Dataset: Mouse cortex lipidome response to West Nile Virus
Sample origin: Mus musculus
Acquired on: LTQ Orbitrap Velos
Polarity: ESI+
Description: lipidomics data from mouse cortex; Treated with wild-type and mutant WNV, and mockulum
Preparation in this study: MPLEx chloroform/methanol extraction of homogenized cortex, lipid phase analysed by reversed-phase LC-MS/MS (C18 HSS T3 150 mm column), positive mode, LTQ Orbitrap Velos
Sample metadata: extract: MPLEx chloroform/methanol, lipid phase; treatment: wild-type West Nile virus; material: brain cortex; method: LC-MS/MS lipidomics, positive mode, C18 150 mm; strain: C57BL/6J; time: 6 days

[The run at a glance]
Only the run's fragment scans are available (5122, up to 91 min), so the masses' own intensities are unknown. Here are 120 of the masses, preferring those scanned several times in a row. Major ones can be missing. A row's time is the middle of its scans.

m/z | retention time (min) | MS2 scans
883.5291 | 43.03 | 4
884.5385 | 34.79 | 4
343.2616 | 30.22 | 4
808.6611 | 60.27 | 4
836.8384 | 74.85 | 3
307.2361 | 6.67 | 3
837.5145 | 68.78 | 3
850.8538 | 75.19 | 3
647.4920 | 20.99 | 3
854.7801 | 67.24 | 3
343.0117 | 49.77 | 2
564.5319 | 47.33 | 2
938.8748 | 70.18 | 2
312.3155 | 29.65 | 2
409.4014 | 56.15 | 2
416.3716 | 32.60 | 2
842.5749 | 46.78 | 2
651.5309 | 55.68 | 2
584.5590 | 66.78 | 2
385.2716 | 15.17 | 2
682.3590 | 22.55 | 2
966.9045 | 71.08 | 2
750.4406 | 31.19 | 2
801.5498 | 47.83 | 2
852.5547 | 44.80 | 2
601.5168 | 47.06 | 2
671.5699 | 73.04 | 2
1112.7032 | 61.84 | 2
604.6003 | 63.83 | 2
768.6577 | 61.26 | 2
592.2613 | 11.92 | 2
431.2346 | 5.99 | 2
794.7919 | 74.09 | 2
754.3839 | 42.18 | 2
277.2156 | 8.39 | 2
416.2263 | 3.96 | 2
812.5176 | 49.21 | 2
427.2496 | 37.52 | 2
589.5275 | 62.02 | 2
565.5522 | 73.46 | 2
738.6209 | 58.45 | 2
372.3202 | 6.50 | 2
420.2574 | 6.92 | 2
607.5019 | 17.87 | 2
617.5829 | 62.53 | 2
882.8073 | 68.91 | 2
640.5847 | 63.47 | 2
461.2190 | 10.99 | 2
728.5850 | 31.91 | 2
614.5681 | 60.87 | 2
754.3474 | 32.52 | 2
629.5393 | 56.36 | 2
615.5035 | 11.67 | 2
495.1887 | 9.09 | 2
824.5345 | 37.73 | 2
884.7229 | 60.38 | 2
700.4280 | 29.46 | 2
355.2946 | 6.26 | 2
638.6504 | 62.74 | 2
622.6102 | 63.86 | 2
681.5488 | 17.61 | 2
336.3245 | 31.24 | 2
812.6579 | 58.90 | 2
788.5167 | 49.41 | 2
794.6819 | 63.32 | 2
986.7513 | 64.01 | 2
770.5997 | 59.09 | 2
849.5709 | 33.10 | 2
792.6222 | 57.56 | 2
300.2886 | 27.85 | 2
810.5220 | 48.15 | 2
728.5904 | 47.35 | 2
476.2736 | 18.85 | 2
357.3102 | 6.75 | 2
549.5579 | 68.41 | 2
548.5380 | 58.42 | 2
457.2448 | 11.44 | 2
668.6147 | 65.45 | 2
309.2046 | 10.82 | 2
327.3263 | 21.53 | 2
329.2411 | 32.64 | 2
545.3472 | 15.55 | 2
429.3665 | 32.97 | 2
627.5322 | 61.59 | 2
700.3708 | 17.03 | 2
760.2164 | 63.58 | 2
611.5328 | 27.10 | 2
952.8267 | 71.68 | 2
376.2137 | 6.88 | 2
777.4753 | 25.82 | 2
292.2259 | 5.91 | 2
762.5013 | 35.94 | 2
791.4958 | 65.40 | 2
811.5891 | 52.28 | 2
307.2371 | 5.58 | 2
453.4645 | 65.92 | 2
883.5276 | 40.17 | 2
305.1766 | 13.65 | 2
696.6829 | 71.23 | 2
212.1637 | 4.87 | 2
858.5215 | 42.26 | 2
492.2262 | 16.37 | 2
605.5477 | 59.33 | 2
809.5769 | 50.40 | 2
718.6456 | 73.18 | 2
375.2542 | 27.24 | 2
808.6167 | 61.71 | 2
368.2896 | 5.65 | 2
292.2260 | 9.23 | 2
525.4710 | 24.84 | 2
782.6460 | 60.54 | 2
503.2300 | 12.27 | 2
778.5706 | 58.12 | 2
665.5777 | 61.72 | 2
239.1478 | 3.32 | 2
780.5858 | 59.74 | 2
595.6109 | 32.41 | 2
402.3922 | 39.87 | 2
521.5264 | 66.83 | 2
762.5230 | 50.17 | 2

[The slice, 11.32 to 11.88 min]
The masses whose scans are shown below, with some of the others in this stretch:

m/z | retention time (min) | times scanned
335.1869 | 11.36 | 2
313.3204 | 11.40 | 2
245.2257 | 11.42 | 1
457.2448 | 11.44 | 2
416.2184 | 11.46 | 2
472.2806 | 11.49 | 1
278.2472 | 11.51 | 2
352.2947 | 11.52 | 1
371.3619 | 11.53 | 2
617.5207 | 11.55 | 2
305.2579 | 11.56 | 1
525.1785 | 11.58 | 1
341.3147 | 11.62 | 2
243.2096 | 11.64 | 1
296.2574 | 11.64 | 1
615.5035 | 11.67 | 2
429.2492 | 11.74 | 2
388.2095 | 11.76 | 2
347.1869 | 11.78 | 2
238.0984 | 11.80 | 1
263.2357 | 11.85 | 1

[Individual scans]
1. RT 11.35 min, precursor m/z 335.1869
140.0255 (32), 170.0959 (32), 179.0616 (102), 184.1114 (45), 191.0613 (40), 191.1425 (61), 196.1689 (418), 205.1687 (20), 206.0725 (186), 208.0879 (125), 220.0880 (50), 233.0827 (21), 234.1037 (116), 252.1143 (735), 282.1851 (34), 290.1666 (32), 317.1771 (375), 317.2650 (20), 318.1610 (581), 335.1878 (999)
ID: C19H28ClN2O+; most likely C19H27ClN2O as [M+H]+. No structure assigned. Estimated probability 0.88.
Assigned peaks:
335.1878 = C19H28ClN2O+ (precursor)
318.1610 = C19H25ClNO+ (loss of NH3)
317.1771 = C19H26ClN2+ (loss of H2O)
290.1666 = C18H25ClN+ (loss of CH3NO)
252.1143 = C14H19ClNO+ (loss of C5H9N)
234.1037 = C14H17ClN+
220.0880 = C13H15ClN+
208.0879 = C12H15ClN+
206.0725 = C12H13ClN+
196.1689 = C12H22NO+
191.1425 = C13H19O+
191.0613 = C12H12Cl+
184.1114 = C13H14N+
179.0616 = C11H12Cl+
170.0959 = C12H12N+
140.0255 = C7H7ClN+

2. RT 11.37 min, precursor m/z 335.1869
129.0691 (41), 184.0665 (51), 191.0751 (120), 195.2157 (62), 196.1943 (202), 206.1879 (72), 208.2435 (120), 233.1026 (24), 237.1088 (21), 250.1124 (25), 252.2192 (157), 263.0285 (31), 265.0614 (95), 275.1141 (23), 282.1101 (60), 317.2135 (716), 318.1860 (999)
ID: The ion is C19H28ClN2O+. A better scan would help confirm this.

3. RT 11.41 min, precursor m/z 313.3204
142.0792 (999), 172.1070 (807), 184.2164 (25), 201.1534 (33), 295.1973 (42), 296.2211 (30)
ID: The ion is C19H41N2O+. A better scan would help confirm this.

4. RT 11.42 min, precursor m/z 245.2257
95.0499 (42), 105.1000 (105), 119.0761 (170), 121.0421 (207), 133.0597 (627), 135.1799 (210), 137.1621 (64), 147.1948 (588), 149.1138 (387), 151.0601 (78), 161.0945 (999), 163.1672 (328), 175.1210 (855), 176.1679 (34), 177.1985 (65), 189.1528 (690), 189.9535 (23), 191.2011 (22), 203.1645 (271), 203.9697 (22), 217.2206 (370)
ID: The ion is C18H29+. A better scan would help confirm this. Much of the strong signal is not assigned to this ion.

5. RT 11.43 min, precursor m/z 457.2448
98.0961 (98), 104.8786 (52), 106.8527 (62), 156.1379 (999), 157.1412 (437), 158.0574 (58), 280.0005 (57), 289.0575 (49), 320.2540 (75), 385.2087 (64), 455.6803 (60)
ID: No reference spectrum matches. No confident formula. Fragments with one fitting formula: 156.1379 C9H18NO+, 98.0961 C6H12N+.

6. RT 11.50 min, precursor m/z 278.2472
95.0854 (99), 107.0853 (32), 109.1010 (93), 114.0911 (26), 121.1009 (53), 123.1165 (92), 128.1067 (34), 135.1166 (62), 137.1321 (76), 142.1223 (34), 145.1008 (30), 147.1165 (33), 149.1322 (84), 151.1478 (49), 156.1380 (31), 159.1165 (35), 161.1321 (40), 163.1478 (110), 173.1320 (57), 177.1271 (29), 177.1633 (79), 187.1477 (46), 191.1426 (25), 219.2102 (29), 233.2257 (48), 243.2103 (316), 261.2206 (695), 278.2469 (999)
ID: The ion is C18H32NO+. Estimated probability 0.98.
Assigned peaks:
278.2469 = C18H32NO+ (precursor)
261.2206 = C18H29O+ (loss of NH3)
243.2103 = C18H27+ (loss of H2O + NH3)
233.2257 = C17H29+ (loss of CH3NO)
219.2102 = C16H27+ (loss of C2H5NO)
177.1633 = C13H21+
177.1271 = C12H17O+
163.1478 = C12H19+
161.1321 = C12H17+
156.1380 = C9H18NO+
151.1478 = C11H19+
149.1322 = C11H17+
147.1165 = C11H15+
145.1008 = C11H13+
142.1223 = C8H16NO+
137.1321 = C10H17+
135.1166 = C10H15+
128.1067 = C7H14NO+
123.1165 = C9H15+
121.1009 = C9H13+
109.1010 = C8H13+
107.0853 = C8H11+
95.0854 = C7H11+

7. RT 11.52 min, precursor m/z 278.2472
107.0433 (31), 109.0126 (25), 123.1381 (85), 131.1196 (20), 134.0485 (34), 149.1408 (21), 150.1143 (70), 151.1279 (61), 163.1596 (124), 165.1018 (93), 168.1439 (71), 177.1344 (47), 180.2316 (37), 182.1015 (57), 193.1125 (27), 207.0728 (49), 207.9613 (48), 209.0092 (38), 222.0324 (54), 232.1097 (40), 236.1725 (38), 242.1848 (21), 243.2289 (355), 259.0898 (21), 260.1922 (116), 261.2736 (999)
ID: The ion is C18H32NO+. A better scan would help confirm this. Much of the strong signal is not assigned to this ion.

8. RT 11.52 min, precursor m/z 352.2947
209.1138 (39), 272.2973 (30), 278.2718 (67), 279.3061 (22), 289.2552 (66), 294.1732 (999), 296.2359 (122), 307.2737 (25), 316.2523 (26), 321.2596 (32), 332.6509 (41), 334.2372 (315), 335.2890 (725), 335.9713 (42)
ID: Best ion formula, uncertain: C20H38N3O2+. A better scan would help confirm this. Much of the strong signal is not assigned to this ion.

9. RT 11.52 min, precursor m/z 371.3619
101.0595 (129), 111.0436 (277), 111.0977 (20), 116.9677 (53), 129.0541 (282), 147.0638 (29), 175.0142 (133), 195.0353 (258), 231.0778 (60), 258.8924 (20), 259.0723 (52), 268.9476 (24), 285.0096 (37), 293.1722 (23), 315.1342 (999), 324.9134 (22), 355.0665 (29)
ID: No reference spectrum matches. No confident formula. Fragments with one fitting formula: 111.0436 C6H7O2+, 101.0595 C5H9O2+.

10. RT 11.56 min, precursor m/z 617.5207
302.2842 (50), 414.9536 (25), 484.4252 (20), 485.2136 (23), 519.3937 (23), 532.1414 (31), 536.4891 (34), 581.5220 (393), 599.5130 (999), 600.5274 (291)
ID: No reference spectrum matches. Ranked ion formulas (unconfirmed): C38H69N2O4+ 0.79. If right, neutral C38H68N2O4, [M+H]+. Under C38H69N2O4+: peaks explained: 599.5130 C38H67N2O3+, 302.2842 C21H36N+. Mass differences fit H2O to 599.5130.

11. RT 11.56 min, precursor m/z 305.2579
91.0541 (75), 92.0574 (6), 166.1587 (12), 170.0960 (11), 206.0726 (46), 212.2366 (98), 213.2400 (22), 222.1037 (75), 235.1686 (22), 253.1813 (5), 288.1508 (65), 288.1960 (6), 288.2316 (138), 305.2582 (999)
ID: The ion is C19H33N2O+. A better scan would help confirm this. Estimated probability 0.91.
Assigned peaks:
305.2582 = C19H33N2O+ (precursor)
288.2316 = C19H30NO+ (loss of NH3)
212.2366 = C14H30N+ (loss of C5H3NO)
166.1587 = C11H20N+
91.0541 = C7H7+

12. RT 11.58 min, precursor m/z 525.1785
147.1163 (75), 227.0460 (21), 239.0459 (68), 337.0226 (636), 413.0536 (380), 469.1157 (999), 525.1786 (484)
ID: Best ion formula, uncertain: C25H35O8P2+. Estimated probability 0.67.
Assigned peaks:
525.1786 = C25H35O8P2+ (precursor)
469.1157 = C21H27O8P2+ (loss of C4H8)
413.0536 = C17H19O8P2+
337.0226 = C11H15O8P2+
239.0459 = C11H12O4P+
147.1163 = C11H15+
Possible structures for C25H34O8P2 [M+H]+ (probability):
0.13 CC(C)(C)c1ccc(OP2(=O)OCC3(COP(=O)(Oc4ccccc4)OC3)CO2)c(C(C)(C)C)c1 (in silico)
0.87 something else

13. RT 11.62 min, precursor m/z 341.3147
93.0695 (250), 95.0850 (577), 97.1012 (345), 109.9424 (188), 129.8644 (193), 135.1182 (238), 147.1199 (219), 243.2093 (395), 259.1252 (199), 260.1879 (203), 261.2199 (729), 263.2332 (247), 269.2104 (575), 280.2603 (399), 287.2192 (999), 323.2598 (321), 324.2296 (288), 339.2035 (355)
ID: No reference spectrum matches. No confident formula. Fragments with one fitting formula: 97.1012 C7H13+, 95.0850 C7H11+, 93.0695 C7H9+.

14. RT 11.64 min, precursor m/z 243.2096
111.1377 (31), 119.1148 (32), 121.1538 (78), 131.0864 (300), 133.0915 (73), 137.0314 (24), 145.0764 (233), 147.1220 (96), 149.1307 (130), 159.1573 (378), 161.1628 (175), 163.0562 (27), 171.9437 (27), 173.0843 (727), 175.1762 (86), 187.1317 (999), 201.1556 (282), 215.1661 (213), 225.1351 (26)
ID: Best ion formula, uncertain: C18H27+. Possibly formed in the source. Much of the strong signal is not assigned to this ion.

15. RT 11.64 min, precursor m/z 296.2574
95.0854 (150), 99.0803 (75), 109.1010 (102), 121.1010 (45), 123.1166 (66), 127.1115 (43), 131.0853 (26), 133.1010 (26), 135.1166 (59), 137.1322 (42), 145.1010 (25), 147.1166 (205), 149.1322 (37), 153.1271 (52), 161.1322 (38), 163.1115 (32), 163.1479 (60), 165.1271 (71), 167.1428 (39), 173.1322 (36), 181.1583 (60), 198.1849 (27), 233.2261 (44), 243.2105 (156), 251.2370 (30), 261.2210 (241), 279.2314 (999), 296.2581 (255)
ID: The ion is C18H34NO2+. Estimated probability 1.00.
Assigned peaks:
296.2581 = C18H34NO2+ (precursor)
279.2314 = C18H31O2+ (loss of NH3)
261.2210 = C18H29O+ (loss of H2O + NH3)
243.2105 = C18H27+ (loss of 2 H2O + NH3)
233.2261 = C17H29+ (loss of CH5NO2)
181.1583 = C12H21O+
165.1271 = C11H17O+
163.1479 = C12H19+
153.1271 = C10H17O+
147.1166 = C11H15+
137.1322 = C10H17+
135.1166 = C10H15+
127.1115 = C8H15O+
123.1166 = C9H15+
121.1010 = C9H13+
109.1010 = C8H13+
99.0803 = C6H11O+
95.0854 = C7H11+

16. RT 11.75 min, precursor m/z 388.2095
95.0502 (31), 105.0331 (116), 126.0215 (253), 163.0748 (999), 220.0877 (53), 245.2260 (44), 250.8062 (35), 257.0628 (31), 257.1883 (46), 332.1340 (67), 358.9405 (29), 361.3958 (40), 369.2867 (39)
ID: The ion is C22H30NO5+. A better scan would help confirm this. Estimated probability 0.98.
Assigned peaks:
257.1883 = C18H25O+
163.0748 = C10H11O2+
105.0331 = C7H5O+

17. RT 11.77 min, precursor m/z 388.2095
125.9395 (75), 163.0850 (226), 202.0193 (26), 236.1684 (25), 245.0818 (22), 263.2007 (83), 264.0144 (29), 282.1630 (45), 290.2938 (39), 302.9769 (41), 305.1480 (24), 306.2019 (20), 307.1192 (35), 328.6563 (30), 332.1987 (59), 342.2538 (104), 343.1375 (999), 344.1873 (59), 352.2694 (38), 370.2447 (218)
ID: The ion is C22H30NO5+. A better scan would help confirm this. Much of the strong signal is not assigned to this ion.

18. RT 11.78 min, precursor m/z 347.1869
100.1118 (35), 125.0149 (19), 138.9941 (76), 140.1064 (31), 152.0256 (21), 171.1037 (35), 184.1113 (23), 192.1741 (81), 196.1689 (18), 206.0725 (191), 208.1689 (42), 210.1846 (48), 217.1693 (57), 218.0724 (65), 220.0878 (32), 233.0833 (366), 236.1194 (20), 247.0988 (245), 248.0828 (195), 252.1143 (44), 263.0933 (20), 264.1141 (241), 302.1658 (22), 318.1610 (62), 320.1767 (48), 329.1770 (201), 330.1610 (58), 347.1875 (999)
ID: C20H28ClN2O+; most likely C20H27ClN2O as [M+H]+. No structure assigned. Estimated probability 0.86.
Assigned peaks:
347.1875 = C20H28ClN2O+ (precursor)
330.1610 = C20H25ClNO+ (loss of NH3)
329.1770 = C20H26ClN2+ (loss of H2O)
320.1767 = C19H27ClNO+ (loss of HCN)
318.1610 = C19H25ClNO+ (loss of CH3N)
302.1658 = C19H25ClN+ (loss of CH3NO)
264.1141 = C15H19ClNO+ (loss of C5H9N)
263.0933 = C14H16ClN2O+ (loss of C6H12)
252.1143 = C14H19ClNO+ (loss of C6H9N)
248.0828 = C14H15ClNO+ (loss of C6H13N)
247.0988 = C14H16ClN2+
236.1194 = C14H19ClN+
233.0833 = C13H14ClN2+
220.0878 = C13H15ClN+
218.0724 = C13H13ClN+
217.1693 = C14H21N2+
210.1846 = C13H24NO+
208.1689 = C13H22NO+
206.0725 = C12H13ClN+
196.1689 = C12H22NO+
192.1741 = C13H22N+
184.1113 = C13H14N+
152.0256 = C8H7ClN+
140.1064 = C8H14NO+
138.9941 = C7H4ClO+
125.0149 = C7H6Cl+
100.1118 = C6H14N+

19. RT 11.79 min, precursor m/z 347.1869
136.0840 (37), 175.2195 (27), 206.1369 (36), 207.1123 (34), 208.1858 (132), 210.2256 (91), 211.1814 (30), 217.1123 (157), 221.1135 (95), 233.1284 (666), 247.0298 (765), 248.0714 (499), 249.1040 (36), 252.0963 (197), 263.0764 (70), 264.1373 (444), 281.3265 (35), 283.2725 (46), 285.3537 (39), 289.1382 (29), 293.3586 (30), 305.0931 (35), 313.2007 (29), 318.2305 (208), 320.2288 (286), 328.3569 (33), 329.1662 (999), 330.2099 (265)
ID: The ion is C20H28ClN2O+. A better scan would help confirm this. Much of the strong signal is not assigned to this ion.

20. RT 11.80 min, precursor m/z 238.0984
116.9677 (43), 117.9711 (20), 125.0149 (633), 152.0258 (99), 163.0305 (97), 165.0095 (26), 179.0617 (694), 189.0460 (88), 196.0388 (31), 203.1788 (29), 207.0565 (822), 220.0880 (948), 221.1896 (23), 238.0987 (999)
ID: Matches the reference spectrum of Ketamine. Formula C13H16ClNO, ion [M+H]+, structure CNC1(c2ccccc2Cl)CCCCC1=O. Stereochemistry is not determined.
Assigned peaks:
238.0987 = C13H17ClNO+ (precursor)
220.0880 = C13H15ClN+ (loss of H2O)
207.0565 = C12H12ClO+ (loss of CH5N)
189.0460 = C12H10Cl+
179.0617 = C11H12Cl+ (loss of C2H5NO)
163.0305 = C10H8Cl+ (loss of C3H9NO)
152.0258 = C8H7ClN+ (loss of C5H10O)
125.0149 = C7H6Cl+ chlorobenzyl

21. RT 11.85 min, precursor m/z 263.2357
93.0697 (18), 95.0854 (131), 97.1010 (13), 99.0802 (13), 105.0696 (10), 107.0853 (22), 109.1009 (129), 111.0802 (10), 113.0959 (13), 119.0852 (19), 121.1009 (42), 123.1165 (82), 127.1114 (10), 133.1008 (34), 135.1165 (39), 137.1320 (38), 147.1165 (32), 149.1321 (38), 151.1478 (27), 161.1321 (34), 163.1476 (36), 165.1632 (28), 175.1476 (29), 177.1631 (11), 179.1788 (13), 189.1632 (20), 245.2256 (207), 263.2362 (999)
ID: The ion is C18H31O+. Estimated probability 1.00. Class: Fatty Acyls.
Assigned peaks:
263.2362 = C18H31O+ (precursor)
245.2256 = C18H29+ (loss of H2O)
189.1632 = C14H21+ (loss of C4H10O)
179.1788 = C13H23+ (loss of C5H8O)
177.1631 = C13H21+ (loss of C5H10O)
175.1476 = C13H19+ (loss of C5H12O)
165.1632 = C12H21+ (loss of C6H10O)
163.1476 = C12H19+
161.1321 = C12H17+
151.1478 = C11H19+
149.1321 = C11H17+
147.1165 = C11H15+
137.1320 = C10H17+
135.1165 = C10H15+
133.1008 = C10H13+
127.1114 = C8H15O+
123.1165 = C9H15+
121.1009 = C9H13+
119.0852 = C9H11+
113.0959 = C7H13O+
111.0802 = C7H11O+
109.1009 = C8H13+
107.0853 = C8H11+
105.0696 = C8H9+
99.0802 = C6H11O+
97.1010 = C7H13+
95.0854 = C7H11+
93.0697 = C7H9+

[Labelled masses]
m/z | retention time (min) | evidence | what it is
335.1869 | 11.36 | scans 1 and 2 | probably C19H27ClN2O [M+H]+
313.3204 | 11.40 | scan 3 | probably C19H41N2O+
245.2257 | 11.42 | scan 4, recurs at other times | probably C18H29+ (the spectrum may be mixed) (perhaps background, or a peak's tail)
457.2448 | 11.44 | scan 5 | not assigned
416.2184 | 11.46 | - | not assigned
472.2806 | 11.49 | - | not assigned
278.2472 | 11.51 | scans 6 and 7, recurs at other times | C18H32NO+ (perhaps background, or a peak's tail)
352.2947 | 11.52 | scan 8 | tentatively C20H38N3O2+ (the spectrum may be mixed)
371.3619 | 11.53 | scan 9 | not assigned
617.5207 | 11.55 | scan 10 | not assigned
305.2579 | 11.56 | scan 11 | probably C19H33N2O+
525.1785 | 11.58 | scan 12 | tentatively C25H35O8P2+
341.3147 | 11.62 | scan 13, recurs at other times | not assigned (perhaps background, or a peak's tail)
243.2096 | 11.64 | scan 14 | tentatively C18H27+ (the spectrum may be mixed)
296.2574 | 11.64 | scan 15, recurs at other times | C18H34NO2+ (perhaps background, or a peak's tail)
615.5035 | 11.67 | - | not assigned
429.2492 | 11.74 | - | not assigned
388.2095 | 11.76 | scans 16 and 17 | probably C22H30NO5+
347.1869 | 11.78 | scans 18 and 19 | probably C20H27ClN2O [M+H]+
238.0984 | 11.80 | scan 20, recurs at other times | putatively Ketamine, C13H16ClNO [M+H]+ (perhaps background, or a peak's tail)
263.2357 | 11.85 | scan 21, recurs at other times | C18H31O+ (perhaps background, or a peak's tail)